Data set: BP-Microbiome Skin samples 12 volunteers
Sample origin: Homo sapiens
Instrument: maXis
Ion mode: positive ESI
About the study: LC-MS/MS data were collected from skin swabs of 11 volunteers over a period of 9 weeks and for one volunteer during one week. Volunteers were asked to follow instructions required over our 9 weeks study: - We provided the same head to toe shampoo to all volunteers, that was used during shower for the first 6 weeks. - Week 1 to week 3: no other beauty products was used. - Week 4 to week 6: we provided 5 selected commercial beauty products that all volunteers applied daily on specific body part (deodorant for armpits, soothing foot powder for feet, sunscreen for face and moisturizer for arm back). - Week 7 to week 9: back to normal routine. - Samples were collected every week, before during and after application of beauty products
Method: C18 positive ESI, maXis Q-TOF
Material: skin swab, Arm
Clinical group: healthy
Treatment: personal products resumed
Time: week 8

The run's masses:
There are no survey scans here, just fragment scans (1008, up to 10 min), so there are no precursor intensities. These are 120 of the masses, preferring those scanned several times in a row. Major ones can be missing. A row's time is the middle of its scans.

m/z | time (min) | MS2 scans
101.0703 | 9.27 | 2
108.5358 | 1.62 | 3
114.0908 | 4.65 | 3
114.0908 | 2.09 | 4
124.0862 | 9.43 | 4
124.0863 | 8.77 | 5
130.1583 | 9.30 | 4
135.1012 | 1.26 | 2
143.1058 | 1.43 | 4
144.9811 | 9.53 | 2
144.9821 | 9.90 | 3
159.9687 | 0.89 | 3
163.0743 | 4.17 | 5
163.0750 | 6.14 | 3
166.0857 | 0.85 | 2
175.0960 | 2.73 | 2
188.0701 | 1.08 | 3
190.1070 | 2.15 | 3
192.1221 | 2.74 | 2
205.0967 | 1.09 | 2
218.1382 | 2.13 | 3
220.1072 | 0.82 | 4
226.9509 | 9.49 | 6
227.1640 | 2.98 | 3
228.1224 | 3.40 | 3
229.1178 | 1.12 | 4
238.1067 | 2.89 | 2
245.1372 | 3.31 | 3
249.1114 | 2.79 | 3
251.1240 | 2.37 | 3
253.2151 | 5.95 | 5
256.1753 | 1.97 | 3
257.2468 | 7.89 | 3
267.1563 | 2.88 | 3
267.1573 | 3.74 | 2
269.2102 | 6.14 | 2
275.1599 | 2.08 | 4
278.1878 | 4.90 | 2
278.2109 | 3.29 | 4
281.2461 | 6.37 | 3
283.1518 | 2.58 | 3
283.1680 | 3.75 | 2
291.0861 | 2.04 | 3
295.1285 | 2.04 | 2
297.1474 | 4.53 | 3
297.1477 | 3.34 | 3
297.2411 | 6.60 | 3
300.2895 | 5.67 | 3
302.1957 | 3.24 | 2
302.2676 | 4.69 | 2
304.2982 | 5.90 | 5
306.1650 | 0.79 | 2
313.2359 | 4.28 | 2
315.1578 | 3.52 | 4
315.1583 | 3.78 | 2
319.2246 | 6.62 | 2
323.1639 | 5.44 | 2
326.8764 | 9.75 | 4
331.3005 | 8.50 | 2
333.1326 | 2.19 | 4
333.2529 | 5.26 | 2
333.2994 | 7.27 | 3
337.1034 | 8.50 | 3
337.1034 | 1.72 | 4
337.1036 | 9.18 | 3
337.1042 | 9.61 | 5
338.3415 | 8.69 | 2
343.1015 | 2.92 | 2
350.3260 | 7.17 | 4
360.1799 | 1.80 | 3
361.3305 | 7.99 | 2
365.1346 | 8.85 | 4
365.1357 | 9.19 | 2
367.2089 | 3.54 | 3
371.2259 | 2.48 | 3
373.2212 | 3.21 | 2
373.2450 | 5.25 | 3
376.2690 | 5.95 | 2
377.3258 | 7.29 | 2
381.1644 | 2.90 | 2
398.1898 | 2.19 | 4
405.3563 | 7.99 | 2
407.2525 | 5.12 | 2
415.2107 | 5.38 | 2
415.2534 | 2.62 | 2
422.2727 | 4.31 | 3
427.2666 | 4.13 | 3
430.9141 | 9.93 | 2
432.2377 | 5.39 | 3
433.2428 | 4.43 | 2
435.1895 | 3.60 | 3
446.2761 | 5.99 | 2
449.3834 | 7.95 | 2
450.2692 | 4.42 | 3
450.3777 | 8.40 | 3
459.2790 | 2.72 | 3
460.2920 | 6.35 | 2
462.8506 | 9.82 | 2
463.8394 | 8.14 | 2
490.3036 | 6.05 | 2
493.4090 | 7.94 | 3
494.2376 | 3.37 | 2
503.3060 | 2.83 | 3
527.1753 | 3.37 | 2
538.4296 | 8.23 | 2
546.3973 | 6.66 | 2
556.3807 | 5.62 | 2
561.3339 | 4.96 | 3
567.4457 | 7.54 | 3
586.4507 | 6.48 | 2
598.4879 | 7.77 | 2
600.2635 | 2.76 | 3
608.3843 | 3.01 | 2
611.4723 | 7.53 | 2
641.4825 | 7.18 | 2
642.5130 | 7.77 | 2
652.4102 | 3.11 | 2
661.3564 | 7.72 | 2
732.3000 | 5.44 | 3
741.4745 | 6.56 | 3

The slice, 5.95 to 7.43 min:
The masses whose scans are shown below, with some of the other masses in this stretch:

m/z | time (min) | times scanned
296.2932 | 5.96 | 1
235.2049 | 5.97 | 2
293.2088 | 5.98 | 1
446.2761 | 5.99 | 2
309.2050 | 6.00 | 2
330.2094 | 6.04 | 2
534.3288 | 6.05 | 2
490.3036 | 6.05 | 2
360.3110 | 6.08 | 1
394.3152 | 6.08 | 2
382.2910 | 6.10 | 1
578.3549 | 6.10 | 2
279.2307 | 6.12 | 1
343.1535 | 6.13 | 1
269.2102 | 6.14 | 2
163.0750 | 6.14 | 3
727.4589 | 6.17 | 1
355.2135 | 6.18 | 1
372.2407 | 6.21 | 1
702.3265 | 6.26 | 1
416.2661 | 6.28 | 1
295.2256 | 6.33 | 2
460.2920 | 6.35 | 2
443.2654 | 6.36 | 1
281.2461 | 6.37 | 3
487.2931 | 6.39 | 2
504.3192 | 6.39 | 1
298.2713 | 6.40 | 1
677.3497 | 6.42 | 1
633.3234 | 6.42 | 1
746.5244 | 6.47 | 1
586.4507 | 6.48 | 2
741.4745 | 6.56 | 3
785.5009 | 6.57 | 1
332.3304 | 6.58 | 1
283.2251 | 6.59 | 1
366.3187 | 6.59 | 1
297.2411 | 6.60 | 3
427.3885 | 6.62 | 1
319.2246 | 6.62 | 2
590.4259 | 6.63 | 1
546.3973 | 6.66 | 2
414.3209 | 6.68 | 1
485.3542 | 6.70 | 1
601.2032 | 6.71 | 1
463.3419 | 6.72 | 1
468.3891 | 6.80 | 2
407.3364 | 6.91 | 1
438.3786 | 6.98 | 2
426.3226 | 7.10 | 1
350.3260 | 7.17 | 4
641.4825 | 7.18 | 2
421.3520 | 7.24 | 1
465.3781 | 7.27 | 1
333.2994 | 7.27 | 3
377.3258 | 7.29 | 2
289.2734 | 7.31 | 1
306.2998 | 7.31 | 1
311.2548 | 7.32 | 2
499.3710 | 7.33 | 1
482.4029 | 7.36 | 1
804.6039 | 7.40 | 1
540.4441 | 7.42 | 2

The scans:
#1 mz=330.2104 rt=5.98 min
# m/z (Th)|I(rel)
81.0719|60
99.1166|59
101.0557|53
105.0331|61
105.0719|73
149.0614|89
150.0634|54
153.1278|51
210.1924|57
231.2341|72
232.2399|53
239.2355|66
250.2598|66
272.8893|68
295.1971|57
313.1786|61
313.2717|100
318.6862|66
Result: Low-mass fragments fit 99.1166 C7H15+.

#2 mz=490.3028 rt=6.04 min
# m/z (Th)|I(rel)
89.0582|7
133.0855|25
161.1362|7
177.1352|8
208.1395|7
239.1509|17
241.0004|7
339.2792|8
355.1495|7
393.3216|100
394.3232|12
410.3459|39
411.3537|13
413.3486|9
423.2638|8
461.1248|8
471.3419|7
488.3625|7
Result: Likely formula C21H44O9S ([M+NH4]+, ion C21H48NO9S+). This scan alone may not settle the call. Estimated probability 0.88.
Peak assignments: m/z 89.0582 C4H9O2+; m/z 133.0855 C6H13O3+; m/z 161.1362 C9H21S+; m/z 393.3216 C21H45O6+ (loss of H3NO3S)
Ranked candidates for C21H44O9S [M+NH4]+: 0.14 CCCCCCCCCCCOCCOCCOCCOCCOCCOS(=O)(=O)O (in silico); 0.86 not listed

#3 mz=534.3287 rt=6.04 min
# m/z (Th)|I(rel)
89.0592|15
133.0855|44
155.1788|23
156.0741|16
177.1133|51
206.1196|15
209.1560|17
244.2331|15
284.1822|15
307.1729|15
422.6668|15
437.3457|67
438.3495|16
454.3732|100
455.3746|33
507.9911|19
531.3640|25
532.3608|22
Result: Tentative composition C23H52NO10S+. This scan alone may not settle the call.

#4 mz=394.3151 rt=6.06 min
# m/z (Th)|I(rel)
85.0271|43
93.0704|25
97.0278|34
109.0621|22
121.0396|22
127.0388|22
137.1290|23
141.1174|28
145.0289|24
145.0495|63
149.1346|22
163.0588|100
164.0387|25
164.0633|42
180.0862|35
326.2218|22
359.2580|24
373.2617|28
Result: Tentative composition C20H44NO6+.

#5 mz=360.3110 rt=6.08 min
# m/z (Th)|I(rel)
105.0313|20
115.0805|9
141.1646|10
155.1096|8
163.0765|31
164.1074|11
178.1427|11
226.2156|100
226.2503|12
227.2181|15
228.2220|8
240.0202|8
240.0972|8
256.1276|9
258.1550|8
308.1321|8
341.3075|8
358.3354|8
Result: Tentative composition C20H42NO4+. Estimated probability 0.55.
Peak assignments: m/z 141.1646 C10H21+; m/z 164.1074 C10H14NO+; m/z 178.1427 C8H20NO3+; m/z 226.2156 C14H28NO+
Ranked candidates for C20H41NO4 [M+H]+: 0.20 N-[2-[2-(2-hydroxypropoxy)propoxy]ethyl]dodecanamide, CCCCCCCCCCCC(=O)NCCOCC(C)OCC(C)O; 0.04 N-[3-(4-ethoxy-2-hydroxybutoxy)propyl]undecanamide, CCCCCCCCCCC(=O)NCCCOCC(O)CCOCC; 0.76 not listed

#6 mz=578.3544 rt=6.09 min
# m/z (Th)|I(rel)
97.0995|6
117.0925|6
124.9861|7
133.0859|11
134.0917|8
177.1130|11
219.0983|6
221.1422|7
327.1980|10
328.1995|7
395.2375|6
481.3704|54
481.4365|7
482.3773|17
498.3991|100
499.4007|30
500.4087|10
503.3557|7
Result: Tentative composition C25H56NO11S+.

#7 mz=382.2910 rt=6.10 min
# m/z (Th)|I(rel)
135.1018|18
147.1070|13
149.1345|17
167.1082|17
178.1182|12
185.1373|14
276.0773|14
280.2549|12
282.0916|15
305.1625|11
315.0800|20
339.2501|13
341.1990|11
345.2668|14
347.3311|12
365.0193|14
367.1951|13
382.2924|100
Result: Low-mass fragments fit 135.1018 C6H15O3+.

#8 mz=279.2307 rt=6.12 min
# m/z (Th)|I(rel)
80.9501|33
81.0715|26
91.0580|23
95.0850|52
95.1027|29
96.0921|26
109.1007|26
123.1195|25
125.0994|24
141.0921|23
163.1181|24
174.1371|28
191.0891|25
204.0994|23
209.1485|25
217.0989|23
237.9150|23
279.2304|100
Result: Tentative composition C18H31O2+. Some main peaks are unassigned, so the spectrum may be mixed.

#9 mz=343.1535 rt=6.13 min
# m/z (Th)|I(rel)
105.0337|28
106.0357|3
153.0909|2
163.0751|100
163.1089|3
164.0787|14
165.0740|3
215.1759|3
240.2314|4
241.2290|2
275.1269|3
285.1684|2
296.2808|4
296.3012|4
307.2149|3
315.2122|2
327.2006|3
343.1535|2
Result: [M+H]+ of C20H22O5; best candidate, uncertain: Di(propylene glycol) dibenzoate, CC(COCC(C)OC(=O)c1ccccc1)OC(=O)c1ccccc1. This scan alone may not settle the call. Estimated probability 0.56.
Peak assignments: m/z 105.0337 C7H5O+; m/z 163.0751 C10H11O2+; m/z 343.1535 C20H23O5+ (precursor)
Ranked candidates for C20H22O5 [M+H]+: 0.56 Di(propylene glycol) dibenzoate, CC(COCC(C)OC(=O)c1ccccc1)OC(=O)c1ccccc1; 0.07 2-(2-benzoyloxypropoxy)propyl benzoate, CC(COC(=O)c1ccccc1)OCC(C)OC(=O)c1ccccc1; 0.05 3-(3-benzoyloxypropoxy)propyl benzoate, O=C(OCCCOCCCOC(=O)c1ccccc1)c1ccccc1; 0.32 not listed

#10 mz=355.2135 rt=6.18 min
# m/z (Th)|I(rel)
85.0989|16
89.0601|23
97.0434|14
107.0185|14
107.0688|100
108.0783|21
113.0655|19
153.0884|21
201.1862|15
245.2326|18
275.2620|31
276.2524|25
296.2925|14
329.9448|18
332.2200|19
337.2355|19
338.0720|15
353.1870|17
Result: Tentative composition C16H35O6S+. This scan alone may not settle the call. Some main peaks are unassigned, so the spectrum may be mixed.

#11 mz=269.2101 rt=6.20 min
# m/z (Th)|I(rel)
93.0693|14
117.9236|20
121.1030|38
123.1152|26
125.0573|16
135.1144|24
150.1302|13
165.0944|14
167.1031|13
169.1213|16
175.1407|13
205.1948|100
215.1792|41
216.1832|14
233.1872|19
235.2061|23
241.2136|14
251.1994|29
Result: Tentative composition C16H29O3+. Some main peaks are unassigned, so the spectrum may be mixed.

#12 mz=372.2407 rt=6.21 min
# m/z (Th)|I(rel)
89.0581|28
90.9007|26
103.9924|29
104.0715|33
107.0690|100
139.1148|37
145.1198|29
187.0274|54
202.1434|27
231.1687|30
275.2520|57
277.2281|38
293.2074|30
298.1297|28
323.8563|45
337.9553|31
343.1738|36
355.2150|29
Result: Ion formula C16H38NO6S+; adduct and structure open. This scan alone may not settle the call. Some main peaks are unassigned, so the spectrum may be mixed.

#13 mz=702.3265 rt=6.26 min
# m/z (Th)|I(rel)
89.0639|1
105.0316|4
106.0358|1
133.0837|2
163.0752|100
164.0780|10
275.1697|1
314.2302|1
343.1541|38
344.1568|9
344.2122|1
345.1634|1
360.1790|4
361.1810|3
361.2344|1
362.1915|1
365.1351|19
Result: [2M+NH4]+ of C20H22O5; best candidate, uncertain: Di(propylene glycol) dibenzoate, CC(COCC(C)OC(=O)c1ccccc1)OC(=O)c1ccccc1. Another ion of the same compound would help confirm this. Estimated probability 0.54.
Peak assignments: m/z 163.0752 C10H11O2+; m/z 343.1541 C20H23O5+

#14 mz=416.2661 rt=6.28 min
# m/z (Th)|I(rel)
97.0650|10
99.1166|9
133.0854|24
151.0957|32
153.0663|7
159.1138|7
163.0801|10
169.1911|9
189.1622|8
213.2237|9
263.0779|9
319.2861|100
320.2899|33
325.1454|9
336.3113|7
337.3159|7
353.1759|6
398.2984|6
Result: [M+NH4]+ of C18H38O7S; a weak lead is 2-[2-(2-dodecoxyethoxy)ethoxy]ethyl hydrogen sulfate, CCCCCCCCCCCCOCCOCCOCCOS(=O)(=O)O or something close to it. This scan alone may not settle the call. Estimated probability 0.58.
Peak assignments: m/z 97.0650 C6H9O+; m/z 99.1166 C7H15+; m/z 133.0854 C6H13O3+; m/z 151.0957 C6H15O4+; m/z 189.1622 C14H21+; m/z 319.2861 C18H39O4+ (loss of H3NO3S)

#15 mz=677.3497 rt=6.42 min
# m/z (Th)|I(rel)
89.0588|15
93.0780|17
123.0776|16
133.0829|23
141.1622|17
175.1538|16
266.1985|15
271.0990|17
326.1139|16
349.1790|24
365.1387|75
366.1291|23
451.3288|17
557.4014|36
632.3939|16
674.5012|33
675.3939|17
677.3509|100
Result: Low-mass fragments fit 141.1622 C10H21+, 89.0588 C4H9O2+. Possible markers: 89.0588 (polyethylene glycol unit).

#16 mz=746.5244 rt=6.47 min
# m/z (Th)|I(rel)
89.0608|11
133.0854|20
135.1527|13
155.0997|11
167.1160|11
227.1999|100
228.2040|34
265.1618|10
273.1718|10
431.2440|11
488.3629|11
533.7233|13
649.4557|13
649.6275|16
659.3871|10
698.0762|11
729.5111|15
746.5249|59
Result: Tentative composition C36H76NO14+. The call may need more than this one scan.

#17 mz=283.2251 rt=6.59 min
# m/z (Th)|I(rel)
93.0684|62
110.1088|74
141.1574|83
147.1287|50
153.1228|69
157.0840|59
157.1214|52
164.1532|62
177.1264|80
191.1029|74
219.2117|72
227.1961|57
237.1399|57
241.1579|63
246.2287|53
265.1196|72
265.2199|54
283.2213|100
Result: No annotation.

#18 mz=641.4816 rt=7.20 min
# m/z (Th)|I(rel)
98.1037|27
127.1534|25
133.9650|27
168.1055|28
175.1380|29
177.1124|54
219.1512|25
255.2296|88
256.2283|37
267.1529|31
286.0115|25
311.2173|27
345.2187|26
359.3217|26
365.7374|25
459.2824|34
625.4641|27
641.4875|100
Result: Tentative composition C33H69O11+. This scan alone may not settle the call. Some main peaks are unassigned, so the spectrum may be mixed.

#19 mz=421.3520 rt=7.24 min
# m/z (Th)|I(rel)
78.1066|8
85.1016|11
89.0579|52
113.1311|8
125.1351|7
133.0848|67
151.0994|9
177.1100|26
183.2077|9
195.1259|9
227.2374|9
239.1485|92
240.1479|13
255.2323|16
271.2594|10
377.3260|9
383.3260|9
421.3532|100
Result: Likely formula C23H48O6 ([M+H]+, ion C23H49O6+). This scan alone may not settle the call. Estimated probability 0.71.
Peak assignments: m/z 85.1016 C6H13+; m/z 113.1311 C8H17+; m/z 227.2374 C15H31O+; m/z 239.1485 C10H23O6+; m/z 377.3260 C21H45O5+ (loss of C2H4O); m/z 421.3532 C23H49O6+ (precursor)
Ranked candidates for C23H48O6 [M+H]+: 0.26 2-[2-[2-[2-(2-tridecoxyethoxy)ethoxy]ethoxy]ethoxy]ethanol, CCCCCCCCCCCCCOCCOCCOCCOCCOCCO; 0.06 CCCCCCCOCCOCCOCCOCCOCCOCCCCCC; 0.05 CCCCCCCCOCCOCCOCCOCCOCCOCCCCC; 0.03 CCC(CCCCCCOCCOCCOCCOCCOCCO)CC(C)C; 0.03 CCCCCCCC(CCCCC)OCCOCCOCCOCCOCCO; 0.57 not listed

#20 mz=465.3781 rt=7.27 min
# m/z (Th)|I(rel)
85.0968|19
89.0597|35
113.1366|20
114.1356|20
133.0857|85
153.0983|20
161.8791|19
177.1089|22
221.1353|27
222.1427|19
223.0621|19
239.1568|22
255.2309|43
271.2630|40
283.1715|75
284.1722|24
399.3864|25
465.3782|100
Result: Tentative composition C25H53O7+. Some main peaks are unassigned, so the spectrum may be mixed.

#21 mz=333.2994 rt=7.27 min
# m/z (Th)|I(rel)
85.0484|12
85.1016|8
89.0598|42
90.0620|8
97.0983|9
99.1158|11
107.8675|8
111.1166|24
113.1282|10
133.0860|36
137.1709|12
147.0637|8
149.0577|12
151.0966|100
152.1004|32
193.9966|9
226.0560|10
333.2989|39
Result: Likely formula C19H40O4 ([M+H]+, ion C19H41O4+). Estimated probability 0.87.
Peak assignments: m/z 85.1016 C6H13+; m/z 99.1158 C7H15+; m/z 111.1166 C8H15+; m/z 151.0966 C6H15O4+; m/z 333.2989 C19H41O4+ (precursor)
Ranked candidates for C19H40O4 [M+H]+: 0.38 2-[2-(2-tridecoxyethoxy)ethoxy]ethanol, CCCCCCCCCCCCCOCCOCCOCCO; 0.04 1-[2-[2-(2-hexoxyethoxy)ethoxy]ethoxy]heptane, CCCCCCCOCCOCCOCCOCCCCCC; 0.03 2-[2-(2-tridecan-6-yloxyethoxy)ethoxy]ethanol, CCCCCCCC(CCCCC)OCCOCCOCCO; 0.03 2-[2-[2-(2-pentyloctoxy)ethoxy]ethoxy]ethanol, CCCCCCC(CCCCC)COCCOCCOCCO; 0.52 not listed

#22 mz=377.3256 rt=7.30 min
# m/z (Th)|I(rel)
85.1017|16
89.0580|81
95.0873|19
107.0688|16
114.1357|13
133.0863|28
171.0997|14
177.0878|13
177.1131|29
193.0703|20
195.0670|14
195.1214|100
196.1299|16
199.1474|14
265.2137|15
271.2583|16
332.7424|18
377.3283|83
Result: Tentative composition C21H45O5+. This scan alone may not settle the call.

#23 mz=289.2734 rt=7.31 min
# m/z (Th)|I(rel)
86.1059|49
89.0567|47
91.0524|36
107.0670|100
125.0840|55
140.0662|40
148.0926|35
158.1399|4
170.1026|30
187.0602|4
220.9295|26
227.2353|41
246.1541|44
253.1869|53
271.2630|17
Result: Ion formula C17H37O3+; adduct and structure open. This scan alone may not settle the call. Some main peaks are unassigned, so the spectrum may be mixed.

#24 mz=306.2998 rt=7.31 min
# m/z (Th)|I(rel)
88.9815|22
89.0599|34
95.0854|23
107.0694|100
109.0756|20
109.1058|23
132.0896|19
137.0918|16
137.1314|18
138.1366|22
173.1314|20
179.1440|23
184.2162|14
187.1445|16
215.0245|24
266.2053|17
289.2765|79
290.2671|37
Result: Tentative composition C17H40NO3+. Another ion of the same compound would help confirm this.

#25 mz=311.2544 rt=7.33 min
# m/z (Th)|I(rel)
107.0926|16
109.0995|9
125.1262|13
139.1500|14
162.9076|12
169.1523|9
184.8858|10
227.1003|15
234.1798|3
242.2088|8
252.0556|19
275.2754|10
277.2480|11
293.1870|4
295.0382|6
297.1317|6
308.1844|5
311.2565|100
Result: Ion formula C17H36NaO3+; adduct and structure open. Another ion of the same compound would help confirm this.

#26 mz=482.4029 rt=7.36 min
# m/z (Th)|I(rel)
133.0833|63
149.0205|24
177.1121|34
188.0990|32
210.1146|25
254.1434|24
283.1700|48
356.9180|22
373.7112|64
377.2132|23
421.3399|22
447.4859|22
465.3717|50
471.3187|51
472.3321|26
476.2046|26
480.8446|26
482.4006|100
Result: Tentative composition C25H56NO7+. This scan alone may not settle the call. Some main peaks are unassigned, so the spectrum may be mixed.

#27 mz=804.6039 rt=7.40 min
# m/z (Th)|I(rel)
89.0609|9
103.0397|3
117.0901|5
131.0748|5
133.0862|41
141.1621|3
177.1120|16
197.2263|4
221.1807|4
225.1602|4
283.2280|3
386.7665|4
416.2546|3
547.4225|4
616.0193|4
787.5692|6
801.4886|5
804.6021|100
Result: Tentative composition C40H86NO14+. Estimated probability 0.57.
Peak assignments: m/z 89.0609 C4H9O2+; m/z 103.0397 C4H7O3+; m/z 117.0901 C6H13O2+; m/z 133.0862 C6H13O3+; m/z 177.1120 C8H17O4+; m/z 197.2263 C14H29+; m/z 283.2280 C17H31O3+; m/z 804.6021 C40H86NO14+ (precursor)
Ranked candidates for C40H82O14 [M+NH4]+: 0.20 CCCCCCCCCCCCCCOCCOCCOCCOCCOCCOCCOCCOCCOCCOCCOCCOCCOCCO; 0.80 not listed

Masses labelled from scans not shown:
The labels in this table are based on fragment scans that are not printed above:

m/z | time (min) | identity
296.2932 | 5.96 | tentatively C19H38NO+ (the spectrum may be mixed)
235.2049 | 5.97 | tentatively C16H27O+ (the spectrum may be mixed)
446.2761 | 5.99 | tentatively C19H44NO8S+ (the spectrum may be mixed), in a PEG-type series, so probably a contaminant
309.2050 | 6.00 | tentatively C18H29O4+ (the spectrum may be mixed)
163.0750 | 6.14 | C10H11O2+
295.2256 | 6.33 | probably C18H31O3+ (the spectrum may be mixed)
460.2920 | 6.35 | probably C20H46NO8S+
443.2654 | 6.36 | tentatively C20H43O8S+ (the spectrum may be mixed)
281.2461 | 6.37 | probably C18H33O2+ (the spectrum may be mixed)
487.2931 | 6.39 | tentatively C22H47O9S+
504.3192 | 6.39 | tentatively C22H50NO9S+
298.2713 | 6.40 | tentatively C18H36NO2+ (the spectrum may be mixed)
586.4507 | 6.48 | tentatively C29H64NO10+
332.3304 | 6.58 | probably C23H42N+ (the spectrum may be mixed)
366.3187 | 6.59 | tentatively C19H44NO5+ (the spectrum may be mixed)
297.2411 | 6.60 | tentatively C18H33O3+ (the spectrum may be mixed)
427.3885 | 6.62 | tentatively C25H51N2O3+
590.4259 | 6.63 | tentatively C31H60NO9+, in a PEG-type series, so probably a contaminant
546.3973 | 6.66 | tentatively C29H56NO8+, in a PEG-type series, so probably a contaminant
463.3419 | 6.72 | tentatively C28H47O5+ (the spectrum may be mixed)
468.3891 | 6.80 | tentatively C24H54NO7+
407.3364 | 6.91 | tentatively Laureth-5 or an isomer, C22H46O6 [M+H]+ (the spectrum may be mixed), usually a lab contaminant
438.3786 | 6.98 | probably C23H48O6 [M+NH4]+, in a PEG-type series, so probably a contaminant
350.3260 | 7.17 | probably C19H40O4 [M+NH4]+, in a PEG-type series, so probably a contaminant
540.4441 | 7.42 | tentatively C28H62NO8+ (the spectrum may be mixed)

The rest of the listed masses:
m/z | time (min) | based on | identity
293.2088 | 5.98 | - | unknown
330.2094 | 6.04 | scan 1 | unknown
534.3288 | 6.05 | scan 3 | tentatively C23H52NO10S+, in a PEG-type series, so probably a contaminant
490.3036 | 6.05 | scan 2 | probably C21H44O9S [M+NH4]+, in a PEG-type series, so probably a contaminant
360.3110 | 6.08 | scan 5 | tentatively C20H42NO4+
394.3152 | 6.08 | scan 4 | tentatively C20H44NO6+
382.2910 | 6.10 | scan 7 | unknown
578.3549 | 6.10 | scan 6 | tentatively C25H56NO11S+, in a PEG-type series, so probably a contaminant
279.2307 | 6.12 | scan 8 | tentatively C18H31O2+ (the spectrum may be mixed)
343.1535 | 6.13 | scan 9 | tentatively Di(propylene glycol) dibenzoate, C20H22O5 [M+H]+, usually a lab contaminant
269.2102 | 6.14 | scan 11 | tentatively C16H29O3+ (the spectrum may be mixed)
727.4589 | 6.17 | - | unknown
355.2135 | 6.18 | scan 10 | tentatively C16H35O6S+ (the spectrum may be mixed)
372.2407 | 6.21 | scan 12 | probably C16H38NO6S+ (the spectrum may be mixed)
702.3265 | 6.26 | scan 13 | tentatively Di(propylene glycol) dibenzoate, C20H22O5 [2M+NH4]+, usually a lab contaminant
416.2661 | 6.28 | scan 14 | tentatively 2-[2-(2-dodecoxyethoxy)ethoxy]ethyl hydrogen sulfate or an isomer, C18H38O7S [M+NH4]+, usually a lab contaminant
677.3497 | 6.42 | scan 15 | unknown
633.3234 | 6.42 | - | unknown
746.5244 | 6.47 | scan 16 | tentatively C36H76NO14+
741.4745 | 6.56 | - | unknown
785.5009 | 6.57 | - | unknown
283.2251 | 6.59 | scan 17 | unknown
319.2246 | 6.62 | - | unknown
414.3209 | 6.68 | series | probably an ethoxylated polymer, in a series with steps of C2H4O
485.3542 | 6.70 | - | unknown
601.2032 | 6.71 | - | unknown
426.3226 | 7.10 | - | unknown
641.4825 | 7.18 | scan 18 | tentatively C33H69O11+ (the spectrum may be mixed)
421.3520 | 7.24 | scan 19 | probably C23H48O6 [M+H]+, in a PEG-type series, so probably a contaminant
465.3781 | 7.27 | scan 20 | tentatively C25H53O7+ (the spectrum may be mixed), in a PEG-type series, so probably a contaminant
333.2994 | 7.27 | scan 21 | probably C19H40O4 [M+H]+, in a PEG-type series, so probably a contaminant
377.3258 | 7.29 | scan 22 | tentatively C21H45O5+, in a PEG-type series, so probably a contaminant
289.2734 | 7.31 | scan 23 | probably C17H37O3+ (the spectrum may be mixed), in a PEG-type series, so probably a contaminant
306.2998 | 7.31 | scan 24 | tentatively C17H40NO3+, in a PEG-type series, so probably a contaminant
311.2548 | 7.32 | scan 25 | probably C17H36NaO3+
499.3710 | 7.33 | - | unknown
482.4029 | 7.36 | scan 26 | tentatively C25H56NO7+ (the spectrum may be mixed), in a PEG-type series, so probably a contaminant
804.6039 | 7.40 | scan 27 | tentatively C40H86NO14+